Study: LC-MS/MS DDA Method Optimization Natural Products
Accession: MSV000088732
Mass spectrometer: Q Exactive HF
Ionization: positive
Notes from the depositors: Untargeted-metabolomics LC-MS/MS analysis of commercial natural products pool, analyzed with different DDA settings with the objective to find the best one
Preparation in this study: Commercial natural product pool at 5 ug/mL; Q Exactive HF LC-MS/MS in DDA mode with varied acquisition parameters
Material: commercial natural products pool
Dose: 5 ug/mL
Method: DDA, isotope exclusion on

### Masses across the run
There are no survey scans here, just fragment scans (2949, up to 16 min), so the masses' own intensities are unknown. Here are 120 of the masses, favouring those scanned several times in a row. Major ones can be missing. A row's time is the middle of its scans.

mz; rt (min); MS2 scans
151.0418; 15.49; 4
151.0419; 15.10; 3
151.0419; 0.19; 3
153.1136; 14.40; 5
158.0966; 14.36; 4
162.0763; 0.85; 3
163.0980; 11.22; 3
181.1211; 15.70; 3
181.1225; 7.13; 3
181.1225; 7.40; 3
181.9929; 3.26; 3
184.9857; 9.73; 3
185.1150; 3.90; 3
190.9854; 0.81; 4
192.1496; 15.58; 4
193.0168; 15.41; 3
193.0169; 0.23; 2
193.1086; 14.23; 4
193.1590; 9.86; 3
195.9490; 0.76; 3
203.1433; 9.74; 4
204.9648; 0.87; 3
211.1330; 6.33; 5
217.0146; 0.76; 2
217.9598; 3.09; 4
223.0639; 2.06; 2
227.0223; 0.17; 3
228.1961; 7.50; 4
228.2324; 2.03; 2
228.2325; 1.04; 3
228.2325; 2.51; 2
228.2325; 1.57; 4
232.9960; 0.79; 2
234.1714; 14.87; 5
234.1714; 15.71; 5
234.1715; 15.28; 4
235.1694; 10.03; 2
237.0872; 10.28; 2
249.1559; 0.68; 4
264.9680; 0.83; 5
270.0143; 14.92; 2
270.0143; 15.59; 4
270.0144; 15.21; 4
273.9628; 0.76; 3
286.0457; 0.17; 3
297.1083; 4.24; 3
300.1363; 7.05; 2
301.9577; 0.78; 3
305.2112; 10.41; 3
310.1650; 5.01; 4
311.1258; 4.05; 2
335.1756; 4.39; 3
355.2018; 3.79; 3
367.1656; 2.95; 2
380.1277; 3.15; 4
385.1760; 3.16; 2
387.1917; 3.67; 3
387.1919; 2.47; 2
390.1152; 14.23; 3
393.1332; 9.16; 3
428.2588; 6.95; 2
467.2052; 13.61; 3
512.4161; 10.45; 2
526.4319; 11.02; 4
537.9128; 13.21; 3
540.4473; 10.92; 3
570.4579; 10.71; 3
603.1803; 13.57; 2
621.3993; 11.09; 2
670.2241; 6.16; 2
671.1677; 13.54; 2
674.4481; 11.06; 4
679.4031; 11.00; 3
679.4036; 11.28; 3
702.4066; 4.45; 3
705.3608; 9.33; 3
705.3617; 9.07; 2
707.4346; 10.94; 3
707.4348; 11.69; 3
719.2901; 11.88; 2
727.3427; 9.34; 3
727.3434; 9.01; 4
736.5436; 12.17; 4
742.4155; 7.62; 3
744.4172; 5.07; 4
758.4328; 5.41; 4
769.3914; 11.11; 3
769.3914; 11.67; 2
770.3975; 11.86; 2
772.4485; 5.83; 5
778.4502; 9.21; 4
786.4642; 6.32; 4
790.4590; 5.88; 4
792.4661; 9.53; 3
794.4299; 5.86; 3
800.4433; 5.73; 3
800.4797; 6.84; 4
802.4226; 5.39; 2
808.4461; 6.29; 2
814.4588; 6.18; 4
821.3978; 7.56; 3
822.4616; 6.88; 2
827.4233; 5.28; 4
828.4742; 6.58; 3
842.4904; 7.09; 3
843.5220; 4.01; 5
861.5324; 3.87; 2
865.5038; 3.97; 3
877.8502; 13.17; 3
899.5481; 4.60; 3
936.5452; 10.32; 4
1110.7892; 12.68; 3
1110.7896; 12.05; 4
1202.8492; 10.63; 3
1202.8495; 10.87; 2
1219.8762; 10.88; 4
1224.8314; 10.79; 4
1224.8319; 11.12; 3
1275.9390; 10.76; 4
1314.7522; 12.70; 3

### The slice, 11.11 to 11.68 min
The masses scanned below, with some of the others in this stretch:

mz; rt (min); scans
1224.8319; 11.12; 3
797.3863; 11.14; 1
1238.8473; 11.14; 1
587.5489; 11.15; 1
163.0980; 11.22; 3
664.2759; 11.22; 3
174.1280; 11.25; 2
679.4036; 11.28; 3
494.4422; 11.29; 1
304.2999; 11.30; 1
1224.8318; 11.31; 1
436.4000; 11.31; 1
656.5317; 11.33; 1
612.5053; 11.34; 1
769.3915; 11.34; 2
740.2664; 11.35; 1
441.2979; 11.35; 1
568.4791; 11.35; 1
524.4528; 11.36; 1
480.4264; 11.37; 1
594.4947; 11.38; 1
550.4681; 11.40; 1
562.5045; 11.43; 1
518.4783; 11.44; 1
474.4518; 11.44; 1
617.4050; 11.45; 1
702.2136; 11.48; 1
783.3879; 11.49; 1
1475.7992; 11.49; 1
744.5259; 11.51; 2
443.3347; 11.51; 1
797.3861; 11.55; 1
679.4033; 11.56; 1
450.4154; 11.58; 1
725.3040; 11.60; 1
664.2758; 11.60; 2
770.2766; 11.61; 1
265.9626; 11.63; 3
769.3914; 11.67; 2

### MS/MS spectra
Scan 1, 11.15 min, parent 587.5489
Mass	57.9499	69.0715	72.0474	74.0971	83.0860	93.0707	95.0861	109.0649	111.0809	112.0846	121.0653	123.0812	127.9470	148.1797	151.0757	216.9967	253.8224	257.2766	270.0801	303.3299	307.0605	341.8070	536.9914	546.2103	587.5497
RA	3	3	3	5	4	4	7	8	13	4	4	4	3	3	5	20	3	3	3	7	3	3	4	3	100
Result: Small ions: 151.0757 C9H11O2+, 121.0653 C8H9O+, 111.0809 C7H11O+, 109.0649 C7H9O+, 95.0861 C7H11+, 83.0860 C6H11+. Formula: undetermined. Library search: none.

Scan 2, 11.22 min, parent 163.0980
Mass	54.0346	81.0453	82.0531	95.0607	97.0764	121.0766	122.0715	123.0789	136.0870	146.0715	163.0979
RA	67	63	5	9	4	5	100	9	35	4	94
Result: The ion is C8H11N4+. Estimated probability 1.00.
Assigned peaks: 54.0346 C3H4N+; 81.0453 C4H5N2+ (loss of C4H6N2); 95.0607 C5H7N2+ (loss of C3H4N2); 121.0766 C7H9N2+ (loss of CH2N2); 122.0715 C6H8N3+ (loss of C2H3N); 136.0870 C7H10N3+ (loss of HCN); 163.0979 C8H11N4+ precursor

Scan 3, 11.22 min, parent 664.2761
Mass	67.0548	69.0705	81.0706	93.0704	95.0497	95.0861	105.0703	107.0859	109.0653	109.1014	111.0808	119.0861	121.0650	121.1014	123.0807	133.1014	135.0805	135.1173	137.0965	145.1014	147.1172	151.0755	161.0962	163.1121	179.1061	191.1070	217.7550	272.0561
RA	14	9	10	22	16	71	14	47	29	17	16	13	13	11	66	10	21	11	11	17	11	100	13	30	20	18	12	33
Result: The ion is C36H42NO11+. Estimated probability 0.93.
Assigned peaks: 67.0548 C5H7+; 69.0705 C5H9+; 81.0706 C6H9+; 93.0704 C7H9+; 95.0497 C6H7O+; 95.0861 C7H11+; 105.0703 C8H9+; 107.0859 C8H11+; 109.0653 C7H9O+; 109.1014 C8H13+; 111.0808 C7H11O+; 119.0861 C9H11+; 121.0650 C8H9O+; 121.1014 C9H13+; 123.0807 C8H11O+; 133.1014 C10H13+; 135.0805 C9H11O+; 135.1173 C10H15+; 137.0965 C9H13O+; 145.1014 C11H13+; 147.1172 C11H15+; 151.0755 C9H11O2+; 161.0962 C11H13O+; 163.1121 C11H15O+; 179.1061 C11H15O2+; 191.1070 C12H15O2+; 272.0561 C14H10NO5+

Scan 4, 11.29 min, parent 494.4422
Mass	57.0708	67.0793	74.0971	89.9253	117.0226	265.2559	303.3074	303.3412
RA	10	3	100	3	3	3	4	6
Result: Ion formula probably C27H60NO6+. A better scan would help confirm this. Estimated probability 0.79.
Assigned peaks: 57.0708 C4H9+

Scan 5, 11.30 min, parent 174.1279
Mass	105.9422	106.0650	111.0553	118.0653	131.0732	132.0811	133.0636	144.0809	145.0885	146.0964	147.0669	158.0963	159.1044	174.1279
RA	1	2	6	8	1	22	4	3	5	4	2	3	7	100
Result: [M+H]+ of C12H15N, probably 2,2,4-Trimethyl-1,2-dihydroquinoline, CC1=CC(C)(C)Nc2ccccc21. Estimated probability 0.84.
Assigned peaks: 106.0650 C7H8N+ (loss of C5H8); 118.0653 C8H8N+ (loss of C4H8); 132.0811 C9H10N+ (loss of C3H6); 144.0809 C10H10N+ (loss of C2H6); 145.0885 C10H11N+•; 146.0964 C10H12N+ (loss of C2H4); 158.0963 C11H12N+ (loss of CH4); 159.1044 C11H13N+•; 174.1279 C12H16N+ precursor
Chance of each structure for C12H15N [M+H]+: 2,2,4-Trimethyl-1,2-dihydroquinoline, CC1=CC(C)(C)Nc2ccccc21 (84%); other (16%)

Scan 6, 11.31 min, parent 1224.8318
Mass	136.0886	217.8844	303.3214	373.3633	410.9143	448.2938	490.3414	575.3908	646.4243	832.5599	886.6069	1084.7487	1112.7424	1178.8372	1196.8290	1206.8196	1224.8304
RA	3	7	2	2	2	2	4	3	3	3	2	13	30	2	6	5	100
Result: Likely formula C62H111N11O12 ([M+Na]+, ion C62H111N11NaO12+). Estimated probability 0.96.
Assigned peaks: 136.0886 C9H12O+•; 1112.7424 C55H99N11NaO11+; 1206.8196 C62H109N11NaO11+ (loss of H2O); 1224.8304 C62H111N11NaO12+ precursor
Chance of each structure for C62H111N11O12 [M+Na]+: CC=CCC(C)C(O)C1C(=O)NC(CC)C(=O)N(C)CC(=O)N(C)C(CC(C)C)C(=O)NC(C(C)C)C(=O)N(C)C(CC(C)C)C(=O)NC(C)C(=O)N(C)CC(=O)N(C)C(CC(C)C)C(=O)N(C)C(CC(C)C)C(=O)N(C)C(C(C)C)C(=O)N1C (7%); CC=CCC(C)C(O)C1C(=O)NC(CC)C(=O)N(C)CC(=O)N(C)C(C(C)CC)C(=O)NC(C(C)C)C(=O)N(C)C(CC(C)C)C(=O)NC(C)C(=O)NC(C)C(=O)N(C)C(CC(C)C)C(=O)N(C)C(CC(C)C)C(=O)N(C)C(C(C)C)C(=O)N1C (4%); CC=CCC(C)C(O)C1C(=O)NC(CC)C(=O)N(C)CC(=O)N(CC)C(C(C)C)C(=O)NC(C(C)C)C(=O)N(C)C(CC(C)C)C(=O)NC(C)C(=O)NC(C)C(=O)N(C)C(CC(C)C)C(=O)N(C)C(CC(C)C)C(=O)N(C)C(C(C)C)C(=O)N1C (4%); CC=CCC(C)C(O)C1C(=O)NC(CC)C(=O)N(C)CC(=O)N(C)C(C(C)C)C(=O)NC(C(C)C)C(=O)N(C)C(CC(C)C)C(=O)NC(CC)C(=O)NC(C)C(=O)N(C)C(CC(C)C)C(=O)N(C)C(CC(C)C)C(=O)N(C)C(C(C)C)C(=O)N1C (3%); other (82%)

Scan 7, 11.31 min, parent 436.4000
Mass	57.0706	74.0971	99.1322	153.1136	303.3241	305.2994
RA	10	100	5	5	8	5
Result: The ion is C24H54NO5+. Estimated probability 0.97. Likely class: Organooxygen compounds. A better scan would help confirm this.
Assigned peaks: 57.0706 C4H9+

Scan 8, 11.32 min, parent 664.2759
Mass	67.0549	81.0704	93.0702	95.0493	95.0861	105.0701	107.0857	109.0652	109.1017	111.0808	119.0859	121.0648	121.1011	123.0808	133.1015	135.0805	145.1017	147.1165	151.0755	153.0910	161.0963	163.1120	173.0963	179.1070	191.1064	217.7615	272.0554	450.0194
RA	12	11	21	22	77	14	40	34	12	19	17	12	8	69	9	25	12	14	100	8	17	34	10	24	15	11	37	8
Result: The ion is C36H42NO11+. Estimated probability 0.93.
Assigned peaks: 67.0549 C5H7+; 81.0704 C6H9+; 93.0702 C7H9+; 95.0493 C6H7O+; 95.0861 C7H11+; 105.0701 C8H9+; 107.0857 C8H11+; 109.0652 C7H9O+; 109.1017 C8H13+; 111.0808 C7H11O+; 119.0859 C9H11+; 121.0648 C8H9O+; 121.1011 C9H13+; 123.0808 C8H11O+; 133.1015 C10H13+; 135.0805 C9H11O+; 145.1017 C11H13+; 147.1165 C11H15+; 151.0755 C9H11O2+; 153.0910 C9H13O2+; 161.0963 C11H13O+; 163.1120 C11H15O+; 173.0963 C12H13O+; 179.1070 C11H15O2+; 191.1064 C12H15O2+; 272.0554 C14H10NO5+

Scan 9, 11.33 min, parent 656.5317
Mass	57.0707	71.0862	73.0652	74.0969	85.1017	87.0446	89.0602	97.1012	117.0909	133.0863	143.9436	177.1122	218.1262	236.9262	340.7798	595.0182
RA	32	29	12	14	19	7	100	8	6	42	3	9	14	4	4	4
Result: Likely CCCCCCCCCCCCCCCCOCCOCCOCCOCCOCCOCCOCCOCCOCCO or a close isomer (C34H70O10, [M+NH4]+). Estimated probability 0.70.
Assigned peaks: 57.0707 C4H9+; 71.0862 C5H11+; 73.0652 C4H9O+; 85.1017 C6H13+; 87.0446 C4H7O2+; 97.1012 C7H13+; 117.0909 C6H13O2+

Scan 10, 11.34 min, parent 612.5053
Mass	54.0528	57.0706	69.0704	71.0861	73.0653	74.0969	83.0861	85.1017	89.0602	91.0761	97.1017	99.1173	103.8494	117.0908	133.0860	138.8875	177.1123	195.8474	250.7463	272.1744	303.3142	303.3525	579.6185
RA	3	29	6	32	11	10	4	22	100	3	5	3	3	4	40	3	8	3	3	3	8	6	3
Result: [M+NH4]+ of C32H66O9; a weak lead is CCCCCCCCCCCCOCCOCCOCCOCCOCCOCCOCCOCCOCCCC or something close to it. Estimated probability 0.63.
Assigned peaks: 57.0706 C4H9+; 69.0704 C5H9+; 71.0861 C5H11+; 73.0653 C4H9O+; 85.1017 C6H13+; 97.1017 C7H13+

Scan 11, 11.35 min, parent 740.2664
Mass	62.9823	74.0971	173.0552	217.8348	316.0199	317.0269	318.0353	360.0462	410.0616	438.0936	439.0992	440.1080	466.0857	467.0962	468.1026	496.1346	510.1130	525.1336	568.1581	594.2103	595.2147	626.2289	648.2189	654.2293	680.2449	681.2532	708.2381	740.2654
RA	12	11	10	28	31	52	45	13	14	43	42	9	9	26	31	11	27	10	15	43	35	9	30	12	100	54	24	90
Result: Mass differences fit C2H4O2 to 680.2449, C6H10O4 to 594.2103. Formula: undetermined. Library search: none.

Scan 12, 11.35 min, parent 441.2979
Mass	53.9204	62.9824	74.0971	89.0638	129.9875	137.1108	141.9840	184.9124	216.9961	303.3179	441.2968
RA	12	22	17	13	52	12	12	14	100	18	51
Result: Ion formula probably C26H42NaO4+. The call may need more than this one scan.

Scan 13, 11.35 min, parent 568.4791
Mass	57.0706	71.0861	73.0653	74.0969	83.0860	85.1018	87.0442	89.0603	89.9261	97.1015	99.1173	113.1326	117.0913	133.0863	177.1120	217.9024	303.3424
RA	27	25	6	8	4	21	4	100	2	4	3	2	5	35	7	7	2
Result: [M+NH4]+ of C30H62O8; a weak lead is CCCCCCCCCCCCCCCCOCCOCCOCCOCCOCCOCCOCCO or something close to it. Estimated probability 0.66. Likely class: Organooxygen compounds.
Assigned peaks: 57.0706 C4H9+; 71.0861 C5H11+; 73.0653 C4H9O+; 83.0860 C6H11+; 85.1018 C6H13+; 97.1015 C7H13+; 117.0913 C6H13O2+

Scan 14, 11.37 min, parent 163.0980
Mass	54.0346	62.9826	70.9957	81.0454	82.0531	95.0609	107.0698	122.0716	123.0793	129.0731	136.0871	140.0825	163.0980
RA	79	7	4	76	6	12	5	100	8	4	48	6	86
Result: The ion is C8H11N4+. Estimated probability 1.00.
Assigned peaks: 54.0346 C3H4N+; 81.0454 C4H5N2+ (loss of C4H6N2); 95.0609 C5H7N2+ (loss of C3H4N2); 122.0716 C6H8N3+ (loss of C2H3N); 136.0871 C7H10N3+ (loss of HCN); 163.0980 C8H11N4+ precursor

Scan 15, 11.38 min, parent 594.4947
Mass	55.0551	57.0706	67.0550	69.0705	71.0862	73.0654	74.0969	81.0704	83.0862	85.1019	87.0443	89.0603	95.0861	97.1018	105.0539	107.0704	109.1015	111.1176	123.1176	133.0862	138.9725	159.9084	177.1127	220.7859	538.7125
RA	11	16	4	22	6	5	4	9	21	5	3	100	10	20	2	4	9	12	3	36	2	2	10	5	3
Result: [M+NH4]+ of C32H64O8; a weak lead is CCCCCCCCC=CCCCCCCCCOCCOCCOCCOCCOCCOCCOCCO or something close to it. Estimated probability 0.61.
Assigned peaks: 55.0551 C4H7+; 57.0706 C4H9+; 69.0705 C5H9+; 71.0862 C5H11+; 73.0654 C4H9O+; 81.0704 C6H9+; 83.0862 C6H11+; 85.1019 C6H13+; 95.0861 C7H11+; 97.1018 C7H13+; 109.1015 C8H13+; 111.1176 C8H15+

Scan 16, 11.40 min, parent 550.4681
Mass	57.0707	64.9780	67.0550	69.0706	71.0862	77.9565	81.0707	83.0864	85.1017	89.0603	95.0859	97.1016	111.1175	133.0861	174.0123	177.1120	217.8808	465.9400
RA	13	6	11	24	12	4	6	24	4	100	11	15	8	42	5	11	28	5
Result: [M+NH4]+ of C30H60O7; a weak lead is CCCCCCCCC=CCCCCCCCCOCCOCCOCCOCCOCCOCCO or something close to it. Estimated probability 0.61. Likely class: Organooxygen compounds.
Assigned peaks: 57.0707 C4H9+; 67.0550 C5H7+; 69.0706 C5H9+; 71.0862 C5H11+; 81.0707 C6H9+; 83.0864 C6H11+; 85.1017 C6H13+; 95.0859 C7H11+; 97.1016 C7H13+; 111.1175 C8H15+

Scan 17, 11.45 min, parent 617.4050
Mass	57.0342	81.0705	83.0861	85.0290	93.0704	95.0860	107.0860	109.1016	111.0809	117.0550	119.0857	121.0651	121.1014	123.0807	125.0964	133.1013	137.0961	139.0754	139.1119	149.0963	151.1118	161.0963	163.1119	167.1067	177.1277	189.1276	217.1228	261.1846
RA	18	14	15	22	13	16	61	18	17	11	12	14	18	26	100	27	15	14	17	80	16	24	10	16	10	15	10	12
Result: Ion formula probably C36H57O8+. Estimated probability 0.58.
Assigned peaks: 57.0342 C3H5O+; 81.0705 C6H9+; 83.0861 C6H11+; 85.0290 C4H5O2+; 93.0704 C7H9+; 95.0860 C7H11+; 107.0860 C8H11+; 109.1016 C8H13+; 111.0809 C7H11O+; 117.0550 C5H9O3+; 119.0857 C9H11+; 121.0651 C8H9O+; 121.1014 C9H13+; 123.0807 C8H11O+; 125.0964 C8H13O+; 133.1013 C10H13+; 137.0961 C9H13O+; 139.0754 C8H11O2+; 139.1119 C9H15O+; 149.0963 C10H13O+; 151.1118 C10H15O+; 161.0963 C11H13O+; 163.1119 C11H15O+; 167.1067 C10H15O2+; 177.1277 C12H17O+; 189.1276 C13H17O+; 217.1228 C14H17O2+; 261.1846 C17H25O2+

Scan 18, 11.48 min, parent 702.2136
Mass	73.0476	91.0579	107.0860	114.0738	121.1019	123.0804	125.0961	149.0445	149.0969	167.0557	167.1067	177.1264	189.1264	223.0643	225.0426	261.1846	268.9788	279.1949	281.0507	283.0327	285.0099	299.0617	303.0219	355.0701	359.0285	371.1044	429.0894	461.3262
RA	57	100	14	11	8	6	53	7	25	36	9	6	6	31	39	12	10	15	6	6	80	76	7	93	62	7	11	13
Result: Reads as siloxane background ion. Estimated probability 0.95.

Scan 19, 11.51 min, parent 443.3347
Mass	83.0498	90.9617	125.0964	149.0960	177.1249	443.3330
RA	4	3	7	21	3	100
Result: Small ions: 149.0960 C10H13O+, 125.0964 C8H13O+. Candidate ion formulas, none certain: C23H48NaO6+ 0.11. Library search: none.

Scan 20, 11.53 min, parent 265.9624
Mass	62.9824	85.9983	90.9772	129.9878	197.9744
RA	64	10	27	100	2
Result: Reads as inorganic or metal-containing ion. Estimated probability 0.80.

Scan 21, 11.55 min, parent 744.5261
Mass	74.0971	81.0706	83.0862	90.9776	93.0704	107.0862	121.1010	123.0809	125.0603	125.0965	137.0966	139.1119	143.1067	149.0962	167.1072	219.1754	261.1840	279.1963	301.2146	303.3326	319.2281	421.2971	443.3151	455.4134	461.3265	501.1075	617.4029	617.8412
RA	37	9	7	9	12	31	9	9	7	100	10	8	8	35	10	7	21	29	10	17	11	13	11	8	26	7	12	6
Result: The ion is C40H74NO11+. Estimated probability 0.99.
Assigned peaks: 81.0706 C6H9+; 83.0862 C6H11+; 93.0704 C7H9+; 107.0862 C8H11+; 121.1010 C9H13+; 123.0809 C8H11O+; 125.0603 C7H9O2+; 125.0965 C8H13O+; 137.0966 C9H13O+; 139.1119 C9H15O+; 143.1067 C8H15O2+; 149.0962 C10H13O+; 167.1072 C10H15O2+; 219.1754 C15H23O+; 279.1963 C17H27O3+; 319.2281 C20H31O3+

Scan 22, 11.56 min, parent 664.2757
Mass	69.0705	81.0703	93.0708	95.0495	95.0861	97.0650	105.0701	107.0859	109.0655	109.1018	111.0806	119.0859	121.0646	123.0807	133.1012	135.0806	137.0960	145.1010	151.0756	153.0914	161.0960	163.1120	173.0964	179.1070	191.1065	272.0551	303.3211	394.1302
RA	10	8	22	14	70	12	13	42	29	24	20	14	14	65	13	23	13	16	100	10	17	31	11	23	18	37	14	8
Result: The ion is C36H42NO11+. Estimated probability 0.93.
Assigned peaks: 69.0705 C5H9+; 81.0703 C6H9+; 93.0708 C7H9+; 95.0495 C6H7O+; 95.0861 C7H11+; 97.0650 C6H9O+; 105.0701 C8H9+; 107.0859 C8H11+; 109.0655 C7H9O+; 109.1018 C8H13+; 111.0806 C7H11O+; 119.0859 C9H11+; 121.0646 C8H9O+; 123.0807 C8H11O+; 133.1012 C10H13+; 135.0806 C9H11O+; 137.0960 C9H13O+; 145.1010 C11H13+; 151.0756 C9H11O2+; 153.0914 C9H13O2+; 161.0960 C11H13O+; 163.1120 C11H15O+; 173.0964 C12H13O+; 179.1070 C11H15O2+; 191.1065 C12H15O2+; 272.0551 C14H10NO5+; 394.1302 C22H20NO6+

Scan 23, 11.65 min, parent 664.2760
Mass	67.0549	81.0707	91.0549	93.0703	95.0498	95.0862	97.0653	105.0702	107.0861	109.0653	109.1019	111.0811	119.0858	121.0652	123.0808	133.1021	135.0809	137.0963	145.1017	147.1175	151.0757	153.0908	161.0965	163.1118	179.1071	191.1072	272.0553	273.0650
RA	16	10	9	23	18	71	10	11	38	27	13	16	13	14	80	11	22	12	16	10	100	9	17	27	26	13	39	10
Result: The ion is C36H42NO11+. Estimated probability 0.93.
Assigned peaks: 67.0549 C5H7+; 81.0707 C6H9+; 91.0549 C7H7+; 93.0703 C7H9+; 95.0498 C6H7O+; 95.0862 C7H11+; 97.0653 C6H9O+; 105.0702 C8H9+; 107.0861 C8H11+; 109.0653 C7H9O+; 109.1019 C8H13+; 111.0811 C7H11O+; 119.0858 C9H11+; 121.0652 C8H9O+; 123.0808 C8H11O+; 133.1021 C10H13+; 135.0809 C9H11O+; 137.0963 C9H13O+; 145.1017 C11H13+; 147.1175 C11H15+; 151.0757 C9H11O2+; 153.0908 C9H13O2+; 161.0965 C11H13O+; 163.1118 C11H15O+; 179.1071 C11H15O2+; 191.1072 C12H15O2+; 272.0553 C14H10NO5+

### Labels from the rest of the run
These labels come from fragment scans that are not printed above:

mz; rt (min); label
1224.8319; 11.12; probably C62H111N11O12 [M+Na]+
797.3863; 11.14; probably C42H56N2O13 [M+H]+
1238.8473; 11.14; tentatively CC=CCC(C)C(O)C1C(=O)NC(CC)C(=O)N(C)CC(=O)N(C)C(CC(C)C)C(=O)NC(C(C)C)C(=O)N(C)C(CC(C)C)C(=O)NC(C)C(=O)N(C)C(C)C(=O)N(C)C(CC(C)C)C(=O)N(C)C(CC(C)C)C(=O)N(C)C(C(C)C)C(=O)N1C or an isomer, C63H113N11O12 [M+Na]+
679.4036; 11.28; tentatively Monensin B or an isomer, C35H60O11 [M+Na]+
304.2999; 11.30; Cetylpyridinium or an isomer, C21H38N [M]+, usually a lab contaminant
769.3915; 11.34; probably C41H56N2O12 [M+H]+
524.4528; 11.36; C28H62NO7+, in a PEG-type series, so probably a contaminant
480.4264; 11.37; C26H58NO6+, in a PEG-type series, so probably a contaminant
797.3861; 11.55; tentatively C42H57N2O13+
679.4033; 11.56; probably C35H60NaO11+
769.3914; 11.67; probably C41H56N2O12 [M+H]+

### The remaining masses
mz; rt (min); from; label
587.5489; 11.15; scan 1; unassigned
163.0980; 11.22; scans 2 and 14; C8H11N4+
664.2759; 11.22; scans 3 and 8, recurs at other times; C36H42NO11+ (perhaps background, or a peak's tail)
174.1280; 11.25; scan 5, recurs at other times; likely 2,2,4-Trimethyl-1,2-dihydroquinoline, C12H15N [M+H]+, usually a lab contaminant (perhaps background, or a peak's tail)
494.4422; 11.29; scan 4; tentatively C27H60NO6+
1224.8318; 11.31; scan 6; probably C62H111N11O12 [M+Na]+
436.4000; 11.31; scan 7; probably C24H54NO5+, in a PEG-type series, so probably a contaminant
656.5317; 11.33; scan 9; likely CCCCCCCCCCCCCCCCOCCOCCOCCOCCOCCOCCOCCOCCOCCO or an isomer, C34H70O10 [M+NH4]+, usually a lab contaminant
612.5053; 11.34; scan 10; tentatively CCCCCCCCCCCCOCCOCCOCCOCCOCCOCCOCCOCCOCCCC or an isomer, C32H66O9 [M+NH4]+, usually a lab contaminant
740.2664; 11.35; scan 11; unassigned
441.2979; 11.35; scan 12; tentatively C26H42NaO4+
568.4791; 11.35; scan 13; tentatively CCCCCCCCCCCCCCCCOCCOCCOCCOCCOCCOCCOCCO or an isomer, C30H62O8 [M+NH4]+, usually a lab contaminant
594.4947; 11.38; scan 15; tentatively CCCCCCCCC=CCCCCCCCCOCCOCCOCCOCCOCCOCCOCCO or an isomer, C32H64O8 [M+NH4]+, usually a lab contaminant
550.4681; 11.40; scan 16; tentatively CCCCCCCCC=CCCCCCCCCOCCOCCOCCOCCOCCOCCO or an isomer, C30H60O7 [M+NH4]+, usually a lab contaminant
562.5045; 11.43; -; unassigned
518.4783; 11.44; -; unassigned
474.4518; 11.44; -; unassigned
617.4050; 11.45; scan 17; tentatively C36H57O8+
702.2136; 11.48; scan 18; probably a siloxane background ion
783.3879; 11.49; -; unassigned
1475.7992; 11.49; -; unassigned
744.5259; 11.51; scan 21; C40H74NO11+
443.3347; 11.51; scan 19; unassigned
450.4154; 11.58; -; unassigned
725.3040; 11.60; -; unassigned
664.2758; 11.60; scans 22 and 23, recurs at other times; C36H42NO11+ (perhaps background, or a peak's tail)
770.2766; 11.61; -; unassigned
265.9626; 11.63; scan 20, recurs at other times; probably an inorganic or metal-containing ion (perhaps background, or a peak's tail)